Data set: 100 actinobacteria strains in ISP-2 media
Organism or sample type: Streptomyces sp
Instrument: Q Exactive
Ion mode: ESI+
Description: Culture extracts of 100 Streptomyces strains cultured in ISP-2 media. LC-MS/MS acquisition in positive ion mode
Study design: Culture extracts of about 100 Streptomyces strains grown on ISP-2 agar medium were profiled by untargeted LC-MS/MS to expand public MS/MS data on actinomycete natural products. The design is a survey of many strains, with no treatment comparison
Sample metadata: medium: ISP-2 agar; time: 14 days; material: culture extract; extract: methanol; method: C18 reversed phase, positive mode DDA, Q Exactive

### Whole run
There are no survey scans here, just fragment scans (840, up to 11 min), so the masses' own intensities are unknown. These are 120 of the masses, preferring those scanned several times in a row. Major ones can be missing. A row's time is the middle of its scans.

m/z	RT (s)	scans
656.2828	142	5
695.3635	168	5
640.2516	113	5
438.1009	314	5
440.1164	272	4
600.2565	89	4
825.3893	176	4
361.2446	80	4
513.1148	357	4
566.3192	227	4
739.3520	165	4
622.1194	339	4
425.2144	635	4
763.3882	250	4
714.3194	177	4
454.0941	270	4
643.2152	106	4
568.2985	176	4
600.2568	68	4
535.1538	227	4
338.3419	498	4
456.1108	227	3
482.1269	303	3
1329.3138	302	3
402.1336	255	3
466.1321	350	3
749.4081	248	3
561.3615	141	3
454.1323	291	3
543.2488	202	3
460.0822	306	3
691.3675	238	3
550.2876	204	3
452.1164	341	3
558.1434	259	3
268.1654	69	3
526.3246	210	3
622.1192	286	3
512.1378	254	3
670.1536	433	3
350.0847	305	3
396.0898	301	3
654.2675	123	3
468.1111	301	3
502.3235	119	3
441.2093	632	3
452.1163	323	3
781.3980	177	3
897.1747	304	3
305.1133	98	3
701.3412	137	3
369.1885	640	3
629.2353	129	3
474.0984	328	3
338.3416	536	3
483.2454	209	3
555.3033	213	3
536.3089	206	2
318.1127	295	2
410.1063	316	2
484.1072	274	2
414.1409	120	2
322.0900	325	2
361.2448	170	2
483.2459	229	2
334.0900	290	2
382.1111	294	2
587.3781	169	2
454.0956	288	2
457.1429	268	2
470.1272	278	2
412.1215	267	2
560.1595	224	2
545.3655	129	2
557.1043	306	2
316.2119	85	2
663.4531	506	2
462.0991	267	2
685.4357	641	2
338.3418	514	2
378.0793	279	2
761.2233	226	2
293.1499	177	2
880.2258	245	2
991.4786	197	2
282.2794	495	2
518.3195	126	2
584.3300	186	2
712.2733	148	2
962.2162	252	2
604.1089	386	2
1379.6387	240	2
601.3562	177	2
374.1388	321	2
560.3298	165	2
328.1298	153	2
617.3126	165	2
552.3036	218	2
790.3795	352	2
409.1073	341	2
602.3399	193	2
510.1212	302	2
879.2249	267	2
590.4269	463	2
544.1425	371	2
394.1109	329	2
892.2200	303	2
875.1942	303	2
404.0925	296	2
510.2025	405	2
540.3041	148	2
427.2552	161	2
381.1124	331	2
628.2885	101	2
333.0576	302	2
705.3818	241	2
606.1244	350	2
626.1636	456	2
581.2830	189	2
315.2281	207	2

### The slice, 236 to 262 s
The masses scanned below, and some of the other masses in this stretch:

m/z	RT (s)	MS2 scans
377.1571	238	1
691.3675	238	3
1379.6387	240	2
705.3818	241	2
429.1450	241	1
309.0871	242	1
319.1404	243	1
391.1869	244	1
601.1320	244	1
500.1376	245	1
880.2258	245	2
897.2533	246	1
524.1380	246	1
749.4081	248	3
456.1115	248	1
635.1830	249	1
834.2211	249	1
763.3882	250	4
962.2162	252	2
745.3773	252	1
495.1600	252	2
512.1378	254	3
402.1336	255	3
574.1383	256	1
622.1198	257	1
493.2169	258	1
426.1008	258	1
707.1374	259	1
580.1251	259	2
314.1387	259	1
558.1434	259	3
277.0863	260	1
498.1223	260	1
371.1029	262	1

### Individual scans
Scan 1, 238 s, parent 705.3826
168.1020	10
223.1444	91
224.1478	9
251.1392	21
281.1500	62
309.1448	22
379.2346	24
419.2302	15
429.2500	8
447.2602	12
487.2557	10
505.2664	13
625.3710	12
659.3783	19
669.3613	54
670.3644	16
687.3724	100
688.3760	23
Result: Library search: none. No formula scored well. Neutral losses: H2O to 687.3724, 2 H2O to 669.3613, CH2O2 to 659.3783. By mass alone: 168.1020 C9H14NO2+.

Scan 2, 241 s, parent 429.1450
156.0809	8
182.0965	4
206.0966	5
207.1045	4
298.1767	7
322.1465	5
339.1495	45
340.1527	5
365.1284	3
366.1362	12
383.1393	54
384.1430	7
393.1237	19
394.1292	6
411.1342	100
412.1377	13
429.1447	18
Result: Ion C25H21N2O5+, likely [M+H]+ of C25H20N2O5; structure open.
Assigned peaks:
429.1447 C25H21N2O5+ precursor
411.1342 C25H19N2O4+
393.1237 C25H17N2O3+
383.1393 C24H19N2O3+
366.1362 C24H18N2O2+•
339.1495 C23H19N2O+
206.0966 C15H12N+
156.0809 C11H10N+

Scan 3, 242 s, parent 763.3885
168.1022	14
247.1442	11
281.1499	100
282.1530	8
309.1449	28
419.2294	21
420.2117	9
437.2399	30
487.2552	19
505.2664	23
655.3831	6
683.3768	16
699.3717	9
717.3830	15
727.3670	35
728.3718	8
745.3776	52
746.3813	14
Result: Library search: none. No formula scored well. Neutral losses: H2O to 745.3776, 2 H2O to 727.3670, CH2O2 to 717.3830. By mass alone: 168.1022 C9H14NO2+.

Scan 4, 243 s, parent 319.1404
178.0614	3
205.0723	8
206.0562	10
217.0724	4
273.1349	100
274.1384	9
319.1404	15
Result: Ion C15H19N4O4+, likely [M+H]+ of C15H18N4O4; structure open. Likely class: Carboxylic acids and derivatives.
Assigned peaks:
319.1404 C15H19N4O4+ precursor
273.1349 C14H17N4O2+
217.0724 C10H9N4O2+
206.0562 C9H8N3O3+
205.0723 C9H9N4O2+
Candidates for C15H18N4O4 [M+H]+, with the chance of each:
CCC(C)C(NC(=O)c1ccc2nc(C)[nH]c(=O)c2n1)C(=O)O (in silico) 0.15
something else 0.85

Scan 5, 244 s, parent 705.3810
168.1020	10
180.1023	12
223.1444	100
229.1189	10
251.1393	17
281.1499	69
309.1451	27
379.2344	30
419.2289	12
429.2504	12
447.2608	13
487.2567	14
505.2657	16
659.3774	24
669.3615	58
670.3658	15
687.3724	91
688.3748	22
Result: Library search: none. No formula scored well. Neutral losses: 2 H2O to 669.3615. By mass alone: 168.1020 C9H14NO2+.

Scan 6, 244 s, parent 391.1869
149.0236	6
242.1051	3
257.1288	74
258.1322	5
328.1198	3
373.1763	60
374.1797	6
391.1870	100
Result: Ion C20H27N2O6+, likely [M+H]+ of C20H26N2O6; structure open.
Assigned peaks:
391.1870 C20H27N2O6+ precursor
373.1763 C20H25N2O5+
257.1288 C15H17N2O2+
149.0236 C8H5O3+

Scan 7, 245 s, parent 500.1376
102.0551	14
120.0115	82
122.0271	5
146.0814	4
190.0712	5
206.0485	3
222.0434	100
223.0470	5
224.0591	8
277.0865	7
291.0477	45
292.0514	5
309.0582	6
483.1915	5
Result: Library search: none. Formula candidates: C25H26NO8S+, score 0.43. By mass alone: 102.0551 C4H8NO2+.

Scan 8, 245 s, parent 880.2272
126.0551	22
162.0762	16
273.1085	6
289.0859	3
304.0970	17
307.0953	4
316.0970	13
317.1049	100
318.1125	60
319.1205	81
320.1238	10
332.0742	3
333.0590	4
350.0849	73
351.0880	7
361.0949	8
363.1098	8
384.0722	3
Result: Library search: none. No formula scored well. By mass alone: 162.0762 C6H12NO4+, 126.0551 C6H8NO2+.

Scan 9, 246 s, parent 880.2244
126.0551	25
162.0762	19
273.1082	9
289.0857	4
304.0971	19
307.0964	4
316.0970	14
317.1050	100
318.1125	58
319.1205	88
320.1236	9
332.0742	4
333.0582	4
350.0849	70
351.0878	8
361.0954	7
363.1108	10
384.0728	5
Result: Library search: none. No formula scored well. By mass alone: 162.0762 C6H12NO4+, 126.0551 C6H8NO2+.

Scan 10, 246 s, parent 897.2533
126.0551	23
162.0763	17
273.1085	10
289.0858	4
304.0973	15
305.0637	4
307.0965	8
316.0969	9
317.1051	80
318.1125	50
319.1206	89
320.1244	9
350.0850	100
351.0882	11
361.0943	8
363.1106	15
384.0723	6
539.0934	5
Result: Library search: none. No formula scored well. By mass alone: 162.0763 C6H12NO4+, 126.0551 C6H8NO2+.

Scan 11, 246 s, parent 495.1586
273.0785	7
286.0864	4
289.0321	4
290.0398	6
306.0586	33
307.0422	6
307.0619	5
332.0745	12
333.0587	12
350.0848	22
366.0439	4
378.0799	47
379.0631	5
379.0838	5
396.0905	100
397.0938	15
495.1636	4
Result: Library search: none. Formula candidates: C26H27N2O6S+, score 0.52. Top candidate: [M+H]+ of C26H26N2O6S. Assuming C26H27N2O6S+: peaks explained: 396.0905 C21H18NO5S+, 379.0631 C21H15O5S+, 378.0799 C21H16NO4S+, 350.0848 C20H16NO3S+, 333.0587 C20H13O3S+, 332.0745 C20H14NO2S+, 307.0422 C18H11O3S+, 306.0586 C18H12NO2S+.

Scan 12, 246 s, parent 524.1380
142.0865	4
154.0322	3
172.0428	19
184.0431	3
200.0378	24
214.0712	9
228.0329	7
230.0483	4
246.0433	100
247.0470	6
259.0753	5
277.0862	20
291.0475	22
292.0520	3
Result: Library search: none. Formula candidates: C27H26NO8S+, score 0.36; C19H30N3O10S2+, score 0.10.

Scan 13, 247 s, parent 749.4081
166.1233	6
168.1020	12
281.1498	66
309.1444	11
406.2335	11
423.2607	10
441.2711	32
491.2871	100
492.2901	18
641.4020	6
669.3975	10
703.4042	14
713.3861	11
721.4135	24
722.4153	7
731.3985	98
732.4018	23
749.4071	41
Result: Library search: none. Formula candidates: C45H54FN4O5+, score 0.62. Top candidate: [M+H]+ of C45H53FN4O5. Assuming C45H54FN4O5+: fragment formulas: 731.3985 C45H52FN4O4+, 721.4135 C44H54FN4O4+, 713.3861 C45H50FN4O3+, 703.4042 C44H52FN4O3+, 491.2871 C34H36FN2+, 441.2711 C30H34FN2+, 423.2607 C21H35N4O5+, 406.2335 C21H32N3O5+, 309.1444 C15H21N2O5+, 281.1498 C14H21N2O4+, 168.1020 C9H14NO2+. Neutral losses: H2O to 731.3985, CO to 721.4135, 2 H2O to 713.3861, CH2O2 to 703.4042.

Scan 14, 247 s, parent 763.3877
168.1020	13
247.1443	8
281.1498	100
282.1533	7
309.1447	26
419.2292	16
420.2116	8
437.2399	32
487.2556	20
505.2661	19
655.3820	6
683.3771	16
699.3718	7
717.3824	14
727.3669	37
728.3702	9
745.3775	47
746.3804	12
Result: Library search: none. No formula scored well. Neutral losses: H2O to 745.3775, 2 H2O to 727.3669, CH2O2 to 717.3824. By mass alone: 168.1020 C9H14NO2+.

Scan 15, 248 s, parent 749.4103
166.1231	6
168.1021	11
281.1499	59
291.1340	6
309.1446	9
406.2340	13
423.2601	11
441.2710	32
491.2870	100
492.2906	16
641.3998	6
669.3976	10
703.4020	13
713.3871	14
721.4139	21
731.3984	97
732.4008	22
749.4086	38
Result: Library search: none. No formula scored well. By mass alone: 168.1021 C9H14NO2+, 166.1231 C10H16NO+.

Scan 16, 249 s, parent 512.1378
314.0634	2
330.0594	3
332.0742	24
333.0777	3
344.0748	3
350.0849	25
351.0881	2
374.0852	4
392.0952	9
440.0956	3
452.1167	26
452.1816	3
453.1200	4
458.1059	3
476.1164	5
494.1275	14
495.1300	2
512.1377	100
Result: Ion C20H27NNaO13+, likely [M+Na]+ of C20H27NO13; structure open.
Assigned peaks:
512.1377 C20H27NNaO13+ precursor
494.1275 C20H25NNaO12+
452.1167 C18H23NNaO11+
392.0952 C16H19NNaO9+
374.0852 C16H17NNaO8+
350.0849 C14H17NNaO8+
344.0748 C15H15NNaO7+
332.0742 C14H15NNaO7+
330.0594 C14H13NNaO7+
314.0634 C14H13NNaO6+

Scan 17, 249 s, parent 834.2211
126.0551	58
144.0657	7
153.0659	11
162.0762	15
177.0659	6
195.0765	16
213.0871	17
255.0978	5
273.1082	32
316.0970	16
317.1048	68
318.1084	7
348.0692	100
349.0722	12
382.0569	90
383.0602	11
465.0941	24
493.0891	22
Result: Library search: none. No formula scored well. By mass alone: 162.0762 C6H12NO4+, 153.0659 C7H9N2O2+, 144.0657 C6H10NO3+, 126.0551 C6H8NO2+.

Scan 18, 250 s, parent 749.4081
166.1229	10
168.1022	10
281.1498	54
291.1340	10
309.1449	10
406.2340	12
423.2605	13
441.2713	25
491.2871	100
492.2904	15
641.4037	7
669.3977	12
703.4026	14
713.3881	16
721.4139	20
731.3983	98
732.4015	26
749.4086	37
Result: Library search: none. Formula candidates: C45H54FN4O5+, score 0.59. Top candidate: [M+H]+ of C45H53FN4O5. Assuming C45H54FN4O5+: peaks explained: 731.3983 C45H52FN4O4+, 721.4139 C44H54FN4O4+, 713.3881 C45H50FN4O3+, 703.4026 C44H52FN4O3+, 669.3977 C44H50FN4O+, 641.4037 C43H50FN4+, 491.2871 C34H36FN2+, 441.2713 C30H34FN2+, 423.2605 C21H35N4O5+, 406.2340 C21H32N3O5+, 309.1449 C15H21N2O5+, 291.1340 C15H19N2O4+, 281.1498 C14H21N2O4+, 166.1229 C10H16NO+. Neutral losses: H2O to 731.3983, CO to 721.4139, 2 H2O to 713.3881, CH2O2 to 703.4026.

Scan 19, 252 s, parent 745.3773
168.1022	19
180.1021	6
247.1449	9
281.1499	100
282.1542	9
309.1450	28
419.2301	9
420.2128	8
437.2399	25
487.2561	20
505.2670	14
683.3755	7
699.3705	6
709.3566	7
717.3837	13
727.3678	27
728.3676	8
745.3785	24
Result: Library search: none. Formula candidates: C42H51F2N4O6+, score 0.41; C44H55ClFN2O5+, score 0.41. Neutral losses: H2O to 727.3678, CO to 717.3837. By mass alone: 168.1022 C9H14NO2+.

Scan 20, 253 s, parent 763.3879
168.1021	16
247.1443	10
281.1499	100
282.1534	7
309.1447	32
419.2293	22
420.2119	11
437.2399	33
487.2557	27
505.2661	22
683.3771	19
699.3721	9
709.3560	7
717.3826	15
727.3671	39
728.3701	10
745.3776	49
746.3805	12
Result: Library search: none. No formula scored well. Neutral losses: H2O to 745.3776, 2 H2O to 727.3671, CH2O2 to 717.3826. By mass alone: 168.1021 C9H14NO2+.

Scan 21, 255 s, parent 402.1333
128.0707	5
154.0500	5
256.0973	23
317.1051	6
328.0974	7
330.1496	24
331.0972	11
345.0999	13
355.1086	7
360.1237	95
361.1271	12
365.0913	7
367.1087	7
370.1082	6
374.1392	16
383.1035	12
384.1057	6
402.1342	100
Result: Ion C24H20NO5+, likely [M+H]+ of C24H19NO5; structure open.
Assigned peaks:
402.1342 C24H20NO5+ precursor
374.1392 C23H20NO4+
370.1082 C23H16NO4+
360.1237 C22H18NO4+
345.0999 C21H15NO4+•
331.0972 C21H15O4+
330.1496 C22H20NO2+
328.0974 C21H14NO3+
256.0973 C15H14NO3+
154.0500 C7H8NO3+
128.0707 C6H10NO2+

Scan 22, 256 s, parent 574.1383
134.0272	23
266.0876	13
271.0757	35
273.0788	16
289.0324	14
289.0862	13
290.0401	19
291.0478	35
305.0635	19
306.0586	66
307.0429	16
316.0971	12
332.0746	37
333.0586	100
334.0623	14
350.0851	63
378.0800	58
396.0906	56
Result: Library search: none. Formula candidates: C27H28NO11S+, score 0.29.

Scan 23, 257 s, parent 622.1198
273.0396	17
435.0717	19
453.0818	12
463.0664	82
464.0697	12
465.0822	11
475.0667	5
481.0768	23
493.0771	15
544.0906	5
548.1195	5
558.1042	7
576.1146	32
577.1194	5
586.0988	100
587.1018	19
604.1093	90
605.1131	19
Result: Ion C30H24NO14+, likely [M+H]+ of C30H23NO14; structure open.
Assigned peaks:
604.1093 C30H22NO13+
586.0988 C30H20NO12+
576.1146 C29H22NO12+
558.1042 C29H20NO11+
548.1195 C28H22NO11+
493.0771 C25H17O11+
481.0768 C24H17O11+
475.0667 C25H15O10+
465.0822 C24H17O10+
463.0664 C24H15O10+
453.0818 C23H17O10+
435.0717 C23H15O9+
273.0396 C14H9O6+

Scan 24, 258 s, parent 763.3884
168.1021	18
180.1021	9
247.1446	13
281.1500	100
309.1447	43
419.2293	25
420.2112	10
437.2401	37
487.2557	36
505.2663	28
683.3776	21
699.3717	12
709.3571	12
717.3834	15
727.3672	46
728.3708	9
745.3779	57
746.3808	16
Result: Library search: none. No formula scored well. Neutral losses: H2O to 745.3779, 2 H2O to 727.3672, CH2O2 to 717.3834, CH2O2 + H2O to 699.3717. By mass alone: 168.1021 C9H14NO2+.

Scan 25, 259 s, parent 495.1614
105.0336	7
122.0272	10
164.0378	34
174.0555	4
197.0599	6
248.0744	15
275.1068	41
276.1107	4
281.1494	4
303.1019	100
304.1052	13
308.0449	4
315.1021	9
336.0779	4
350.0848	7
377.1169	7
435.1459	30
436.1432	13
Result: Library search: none. Formula candidates: C23H31N2O6S2+, score 0.21.

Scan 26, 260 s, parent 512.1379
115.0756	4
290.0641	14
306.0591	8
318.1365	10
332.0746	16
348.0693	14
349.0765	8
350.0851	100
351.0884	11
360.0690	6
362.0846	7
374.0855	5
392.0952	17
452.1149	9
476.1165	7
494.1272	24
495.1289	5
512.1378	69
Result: The ion is C20H27NNaO13+.
Assigned peaks:
512.1378 C20H27NNaO13+ precursor
494.1272 C20H25NNaO12+
392.0952 C16H19NNaO9+
374.0855 C16H17NNaO8+
362.0846 C15H17NNaO8+
360.0690 C15H15NNaO8+
350.0851 C14H17NNaO8+
349.0765 C13H17O11+
348.0693 C14H15NNaO8+
332.0746 C14H15NNaO7+
306.0591 C12H13NNaO7+
290.0641 C12H13NNaO6+
115.0756 C6H11O2+

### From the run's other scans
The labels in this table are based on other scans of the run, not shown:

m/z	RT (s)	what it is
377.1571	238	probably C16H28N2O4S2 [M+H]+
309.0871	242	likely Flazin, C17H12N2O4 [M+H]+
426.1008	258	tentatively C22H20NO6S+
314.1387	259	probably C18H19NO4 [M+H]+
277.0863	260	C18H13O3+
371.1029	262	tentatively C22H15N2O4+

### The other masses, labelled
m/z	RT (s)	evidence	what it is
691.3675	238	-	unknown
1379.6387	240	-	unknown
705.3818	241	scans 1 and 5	unknown
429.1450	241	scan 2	probably C25H20N2O5 [M+H]+
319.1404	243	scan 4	probably C15H18N4O4 [M+H]+
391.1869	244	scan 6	probably C20H26N2O6 [M+H]+
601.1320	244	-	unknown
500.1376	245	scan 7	unknown
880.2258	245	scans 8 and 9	unknown
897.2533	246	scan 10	unknown
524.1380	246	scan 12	unknown
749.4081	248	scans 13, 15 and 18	unknown
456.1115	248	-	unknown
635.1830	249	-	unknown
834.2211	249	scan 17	unknown
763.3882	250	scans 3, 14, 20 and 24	unknown
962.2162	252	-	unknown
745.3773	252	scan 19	unknown
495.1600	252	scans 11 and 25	unknown
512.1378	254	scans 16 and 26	probably C20H27NO13 [M+Na]+
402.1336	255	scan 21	probably C24H19NO5 [M+H]+
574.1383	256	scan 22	unknown
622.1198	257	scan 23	probably C30H23NO14 [M+H]+
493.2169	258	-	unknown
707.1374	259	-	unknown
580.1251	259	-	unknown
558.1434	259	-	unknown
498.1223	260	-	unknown